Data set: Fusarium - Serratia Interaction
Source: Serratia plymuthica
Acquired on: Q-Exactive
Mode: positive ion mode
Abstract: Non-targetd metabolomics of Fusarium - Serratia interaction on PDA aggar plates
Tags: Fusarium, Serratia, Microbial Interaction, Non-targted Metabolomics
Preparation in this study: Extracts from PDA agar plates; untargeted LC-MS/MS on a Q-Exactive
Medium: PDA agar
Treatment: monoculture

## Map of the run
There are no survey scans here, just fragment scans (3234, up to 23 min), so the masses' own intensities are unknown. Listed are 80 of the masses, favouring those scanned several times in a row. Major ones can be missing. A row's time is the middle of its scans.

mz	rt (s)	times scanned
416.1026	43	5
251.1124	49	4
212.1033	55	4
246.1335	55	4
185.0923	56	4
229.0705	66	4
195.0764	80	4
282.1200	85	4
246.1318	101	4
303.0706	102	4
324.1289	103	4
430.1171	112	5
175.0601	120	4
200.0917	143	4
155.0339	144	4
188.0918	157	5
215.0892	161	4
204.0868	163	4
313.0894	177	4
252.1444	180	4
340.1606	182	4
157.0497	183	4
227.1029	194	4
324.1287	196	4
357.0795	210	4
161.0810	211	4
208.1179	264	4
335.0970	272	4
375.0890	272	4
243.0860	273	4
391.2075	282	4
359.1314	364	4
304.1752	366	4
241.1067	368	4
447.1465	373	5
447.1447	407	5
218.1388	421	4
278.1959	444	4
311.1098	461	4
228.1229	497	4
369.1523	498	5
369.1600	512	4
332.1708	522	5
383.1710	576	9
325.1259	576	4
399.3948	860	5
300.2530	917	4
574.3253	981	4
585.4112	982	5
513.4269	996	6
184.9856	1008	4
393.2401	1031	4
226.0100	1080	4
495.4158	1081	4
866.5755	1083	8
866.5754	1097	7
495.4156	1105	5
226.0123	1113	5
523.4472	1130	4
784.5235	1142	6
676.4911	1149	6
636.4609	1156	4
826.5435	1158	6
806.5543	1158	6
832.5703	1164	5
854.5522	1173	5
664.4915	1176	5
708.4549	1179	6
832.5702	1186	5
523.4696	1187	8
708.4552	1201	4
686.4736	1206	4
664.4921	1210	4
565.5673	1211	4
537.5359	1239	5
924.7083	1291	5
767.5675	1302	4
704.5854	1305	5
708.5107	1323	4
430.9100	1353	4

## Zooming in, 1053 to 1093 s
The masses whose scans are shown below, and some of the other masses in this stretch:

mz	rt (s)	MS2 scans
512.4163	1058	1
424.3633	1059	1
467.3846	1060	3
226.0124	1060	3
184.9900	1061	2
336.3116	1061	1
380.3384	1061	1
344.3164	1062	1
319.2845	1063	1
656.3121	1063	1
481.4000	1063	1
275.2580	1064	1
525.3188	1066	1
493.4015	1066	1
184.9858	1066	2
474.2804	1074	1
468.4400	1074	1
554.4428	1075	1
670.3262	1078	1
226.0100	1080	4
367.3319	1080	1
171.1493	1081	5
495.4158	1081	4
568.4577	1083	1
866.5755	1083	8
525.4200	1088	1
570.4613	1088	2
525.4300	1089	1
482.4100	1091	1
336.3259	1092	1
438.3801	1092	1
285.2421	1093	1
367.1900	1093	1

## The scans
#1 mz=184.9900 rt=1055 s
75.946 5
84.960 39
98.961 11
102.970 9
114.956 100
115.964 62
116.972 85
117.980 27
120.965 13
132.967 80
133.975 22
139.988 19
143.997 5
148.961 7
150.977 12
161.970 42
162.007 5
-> Reads as inorganic or metal-containing ion. Estimated probability 0.80.

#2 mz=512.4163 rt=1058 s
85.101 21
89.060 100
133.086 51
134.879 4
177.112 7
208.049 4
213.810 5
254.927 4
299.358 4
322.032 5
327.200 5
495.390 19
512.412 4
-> Likely formula C26H54O8 ([M+NH4]+, ion C26H58NO8+). Estimated probability 0.96. Class: Organooxygen compounds.
Assigned peaks: 85.101 C6H13+; 89.060 C4H9O2+; 133.086 C6H13O3+; 177.112 C8H17O4+; 327.200 C14H31O8+ loss of C12H27N; 495.390 C26H55O8+ loss of NH3; 512.412 precursor
Possible structures for C26H54O8 [M+NH4]+ (probability): 0.61 Dodecylheptaglycol, CCCCCCCCCCCCOCCOCCOCCOCCOCCOCCOCCO; 0.39 not listed

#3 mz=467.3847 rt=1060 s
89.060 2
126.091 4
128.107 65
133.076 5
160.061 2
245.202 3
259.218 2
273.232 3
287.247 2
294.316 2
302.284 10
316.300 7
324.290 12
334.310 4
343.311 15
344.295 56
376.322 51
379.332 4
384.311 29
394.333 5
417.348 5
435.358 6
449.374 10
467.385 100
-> The ion is C27H51N2O4+. Estimated probability 0.97.
Assigned peaks: 126.091 C7H12NO+; 128.107 C7H14NO+; 133.076 C8H9N2+; 245.202 C16H25N2+; 302.284 C21H36N+ loss of C6H15NO4; 316.300 C22H38N+ loss of C5H13NO4; 324.290 C20H38NO2+ loss of C7H13NO2; 334.310 C22H40NO+ loss of C5H11NO3; 376.322 C24H42NO2+ loss of C3H9NO2; 379.332 C23H43N2O2+ loss of C4H8O2; 384.311 C22H42NO4+ loss of C5H9N; 394.333 C24H44NO3+ loss of C3H7NO; 417.348 C26H45N2O2+; 435.358 C26H47N2O3+ loss of CH4O; 449.374 C27H49N2O3+ loss of H2O; 467.385 precursor

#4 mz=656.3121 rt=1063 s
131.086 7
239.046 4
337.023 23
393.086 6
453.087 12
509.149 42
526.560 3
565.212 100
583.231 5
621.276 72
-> Ion C34H39FN9O4+; neutral C34H38FN9O4, RDBE 20; structure open.
Assigned peaks: 131.086 C10H11+; 453.087 C24H12FN5O4+•; 509.149 C28H20FN5O4+•; 565.212 C32H28FN5O4+•; 621.276 C34H34FN8O3+ loss of H2O + NH3

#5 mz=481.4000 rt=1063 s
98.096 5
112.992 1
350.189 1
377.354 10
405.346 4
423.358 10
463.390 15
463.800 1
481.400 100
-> Level 4: C28H52N2O4 | [M+H]+.
Assigned peaks: 98.096 C6H12N+; 377.354 C24H45N2O+ loss of C4H8O3; 405.346 C25H45N2O2+ loss of C3H8O2; 423.358 C25H47N2O3+ loss of C3H6O; 463.390 C28H51N2O3+ loss of H2O; 481.400 precursor

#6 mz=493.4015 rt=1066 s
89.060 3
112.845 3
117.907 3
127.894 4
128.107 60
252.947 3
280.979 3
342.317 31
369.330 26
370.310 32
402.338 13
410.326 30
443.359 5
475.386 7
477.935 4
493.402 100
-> Losses from the precursor: C3H9NO2 to 402.338. By mass alone: 128.107 C7H14NO+, 89.060 C4H9O2+. Formula candidates: C29H53N2O4+, score 0.23. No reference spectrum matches.

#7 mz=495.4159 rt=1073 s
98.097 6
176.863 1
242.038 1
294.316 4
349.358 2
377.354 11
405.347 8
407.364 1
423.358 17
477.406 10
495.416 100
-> The ion is C29H55N2O4+. Estimated probability 0.98.
Assigned peaks: 98.097 C6H12N+; 294.316 C20H40N+; 349.358 C23H45N2+ loss of C6H10O4; 377.354 C24H45N2O+ loss of C5H10O3; 405.347 C25H45N2O2+ loss of C4H10O2; 407.364 C25H47N2O2+ loss of C4H8O2; 423.358 C25H47N2O3+ loss of C4H8O; 477.406 C29H53N2O3+ loss of H2O; 495.416 precursor

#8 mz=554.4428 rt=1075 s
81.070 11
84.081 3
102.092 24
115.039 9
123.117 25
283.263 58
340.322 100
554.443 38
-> The ion is C32H60NO6+. Estimated probability 0.96. Class: Fatty Acyls.
Assigned peaks: 81.070 C6H9+; 102.092 C5H12NO+; 115.039 C5H7O3+; 123.117 C9H15+; 283.263 C18H35O2+; 340.322 C21H42NO2+; 554.443 precursor

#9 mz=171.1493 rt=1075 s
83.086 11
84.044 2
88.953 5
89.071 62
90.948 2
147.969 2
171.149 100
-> Likely formula C9H18N2O ([M+H]+, ion C9H19N2O+). Estimated probability 0.92.
Assigned peaks: 83.086 C6H11+ loss of C3H8N2O; 89.071 C3H9N2O+ loss of C6H10; 171.149 precursor
Possible structures for C9H18N2O [M+H]+ (probability): 0.08 2-amino-N-cyclohexylpropanamide, CC(N)C(=O)NC1CCCCC1; 0.04 2-(methylamino)-N-(1-methylcyclopentyl)acetamide, CNCC(=O)NC1(C)CCCC1; 0.04 1-Cyclohexyl-3-ethylurea, CCNC(=O)NC1CCCCC1; 0.84 not listed

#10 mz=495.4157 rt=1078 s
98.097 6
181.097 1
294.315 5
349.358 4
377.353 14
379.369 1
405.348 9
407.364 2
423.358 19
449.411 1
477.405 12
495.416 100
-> The ion is C29H55N2O4+. Estimated probability 0.98.
Assigned peaks: 98.097 C6H12N+; 294.315 C20H40N+; 349.358 C23H45N2+ loss of C6H10O4; 377.353 C24H45N2O+ loss of C5H10O3; 379.369 C24H47N2O+ loss of C5H8O3; 405.348 C25H45N2O2+ loss of C4H10O2; 407.364 C25H47N2O2+ loss of C4H8O2; 423.358 C25H47N2O3+ loss of C4H8O; 477.405 C29H53N2O3+ loss of H2O; 495.416 precursor

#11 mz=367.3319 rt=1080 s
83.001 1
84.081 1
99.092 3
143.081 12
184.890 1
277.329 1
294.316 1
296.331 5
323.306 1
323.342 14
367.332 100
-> The ion is C22H43N2O2+. Estimated probability 0.98.
Assigned peaks: 84.081 C5H10N+; 99.092 C5H11N2+; 143.081 C6H11N2O2+; 294.316 C20H40N+ loss of C2H3NO2; 296.331 C20H42N+ loss of C2HNO2; 323.306 C20H39N2O+ loss of C2H4O; 323.342 C21H43N2+ loss of CO2; 367.332 precursor

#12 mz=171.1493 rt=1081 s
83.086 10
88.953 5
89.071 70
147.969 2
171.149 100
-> Likely formula C9H18N2O ([M+H]+, ion C9H19N2O+). Estimated probability 0.93.
Assigned peaks: 83.086 C6H11+ loss of C3H8N2O; 89.071 C3H9N2O+ loss of C6H10; 171.149 precursor
Possible structures for C9H18N2O [M+H]+ (probability): 0.08 2-amino-N-cyclohexylpropanamide, CC(N)C(=O)NC1CCCCC1; 0.04 2-(methylamino)-N-(1-methylcyclopentyl)acetamide, CNCC(=O)NC1(C)CCCC1; 0.04 1-Cyclohexyl-3-ethylurea, CCNC(=O)NC1CCCCC1; 0.84 not listed

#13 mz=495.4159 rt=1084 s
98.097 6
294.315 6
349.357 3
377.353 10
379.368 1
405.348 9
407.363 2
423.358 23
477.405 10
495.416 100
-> The ion is C29H55N2O4+. Estimated probability 0.98.
Assigned peaks: 98.097 C6H12N+; 294.315 C20H40N+; 349.357 C23H45N2+ loss of C6H10O4; 377.353 C24H45N2O+ loss of C5H10O3; 379.368 C24H47N2O+ loss of C5H8O3; 405.348 C25H45N2O2+ loss of C4H10O2; 407.363 C25H47N2O2+ loss of C4H8O2; 423.358 C25H47N2O3+ loss of C4H8O; 477.405 C29H53N2O3+ loss of H2O; 495.416 precursor

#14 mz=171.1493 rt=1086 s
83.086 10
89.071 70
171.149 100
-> Likely formula C9H18N2O ([M+H]+, ion C9H19N2O+). Estimated probability 0.93.
Assigned peaks: 83.086 C6H11+ loss of C3H8N2O; 89.071 C3H9N2O+ loss of C6H10; 171.149 precursor
Possible structures for C9H18N2O [M+H]+ (probability): 0.08 2-amino-N-cyclohexylpropanamide, CC(N)C(=O)NC1CCCCC1; 0.04 2-(methylamino)-N-(1-methylcyclopentyl)acetamide, CNCC(=O)NC1(C)CCCC1; 0.04 1-Cyclohexyl-3-ethylurea, CCNC(=O)NC1CCCCC1; 0.84 not listed

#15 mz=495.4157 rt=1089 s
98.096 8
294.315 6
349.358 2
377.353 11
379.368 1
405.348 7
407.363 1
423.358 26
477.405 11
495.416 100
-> The ion is C29H55N2O4+. Estimated probability 0.98.
Assigned peaks: 98.096 C6H12N+; 294.315 C20H40N+; 349.358 C23H45N2+ loss of C6H10O4; 377.353 C24H45N2O+ loss of C5H10O3; 379.368 C24H47N2O+ loss of C5H8O3; 405.348 C25H45N2O2+ loss of C4H10O2; 423.358 C25H47N2O3+ loss of C4H8O; 477.405 C29H53N2O3+ loss of H2O; 495.416 precursor

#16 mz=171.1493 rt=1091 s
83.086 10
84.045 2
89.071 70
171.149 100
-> Likely formula C9H18N2O ([M+H]+, ion C9H19N2O+). Estimated probability 0.93.
Assigned peaks: 83.086 C6H11+ loss of C3H8N2O; 89.071 C3H9N2O+ loss of C6H10; 171.149 precursor
Possible structures for C9H18N2O [M+H]+ (probability): 0.08 2-amino-N-cyclohexylpropanamide, CC(N)C(=O)NC1CCCCC1; 0.04 2-(methylamino)-N-(1-methylcyclopentyl)acetamide, CNCC(=O)NC1(C)CCCC1; 0.04 1-Cyclohexyl-3-ethylurea, CCNC(=O)NC1CCCCC1; 0.84 not listed

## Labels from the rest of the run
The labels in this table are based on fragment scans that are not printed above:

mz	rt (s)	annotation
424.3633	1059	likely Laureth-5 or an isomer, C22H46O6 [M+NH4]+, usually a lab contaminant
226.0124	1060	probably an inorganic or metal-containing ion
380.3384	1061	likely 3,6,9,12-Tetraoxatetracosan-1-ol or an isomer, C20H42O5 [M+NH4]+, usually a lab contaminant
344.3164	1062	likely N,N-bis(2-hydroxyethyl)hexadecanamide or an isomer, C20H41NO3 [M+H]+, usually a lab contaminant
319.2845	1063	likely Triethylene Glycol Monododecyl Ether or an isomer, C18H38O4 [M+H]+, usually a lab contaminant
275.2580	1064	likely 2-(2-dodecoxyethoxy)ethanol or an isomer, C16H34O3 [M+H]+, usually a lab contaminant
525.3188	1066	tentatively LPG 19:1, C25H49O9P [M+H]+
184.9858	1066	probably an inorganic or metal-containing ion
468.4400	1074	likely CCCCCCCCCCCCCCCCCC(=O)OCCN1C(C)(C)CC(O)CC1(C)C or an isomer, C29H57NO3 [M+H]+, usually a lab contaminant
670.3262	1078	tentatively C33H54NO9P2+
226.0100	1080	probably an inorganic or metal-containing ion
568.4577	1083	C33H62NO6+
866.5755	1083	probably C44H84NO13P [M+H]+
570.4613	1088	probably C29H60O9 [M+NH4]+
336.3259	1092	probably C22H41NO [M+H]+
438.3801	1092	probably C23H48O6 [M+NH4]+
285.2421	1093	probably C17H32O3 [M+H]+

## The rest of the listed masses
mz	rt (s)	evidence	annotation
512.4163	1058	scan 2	probably C26H54O8 [M+NH4]+
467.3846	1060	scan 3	C27H51N2O4+
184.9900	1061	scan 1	probably an inorganic or metal-containing ion
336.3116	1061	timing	probably [M+NH4]+ of the molecule that gives 319.2845 (likely Triethylene Glycol Monododecyl Ether or an isomer), usually a lab contaminant
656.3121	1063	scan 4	C34H39FN9O4+
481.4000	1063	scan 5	probably C28H52N2O4 [M+H]+
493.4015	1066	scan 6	unknown
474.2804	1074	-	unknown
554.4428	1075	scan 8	C32H60NO6+
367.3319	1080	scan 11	C22H43N2O2+
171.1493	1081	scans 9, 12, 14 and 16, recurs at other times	probably C9H18N2O [M+H]+ (perhaps background, or a peak's tail)
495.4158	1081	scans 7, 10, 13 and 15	C29H55N2O4+
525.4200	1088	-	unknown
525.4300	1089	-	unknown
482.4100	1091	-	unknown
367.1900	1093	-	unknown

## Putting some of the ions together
- At 1063 s, 2 masses probably come from one molecule, likely Triethylene Glycol Monododecyl Ether or an isomer (C18H38O4), usually a lab contaminant: 319.2845 [M+H]+ and 336.3116 [M+NH4]+.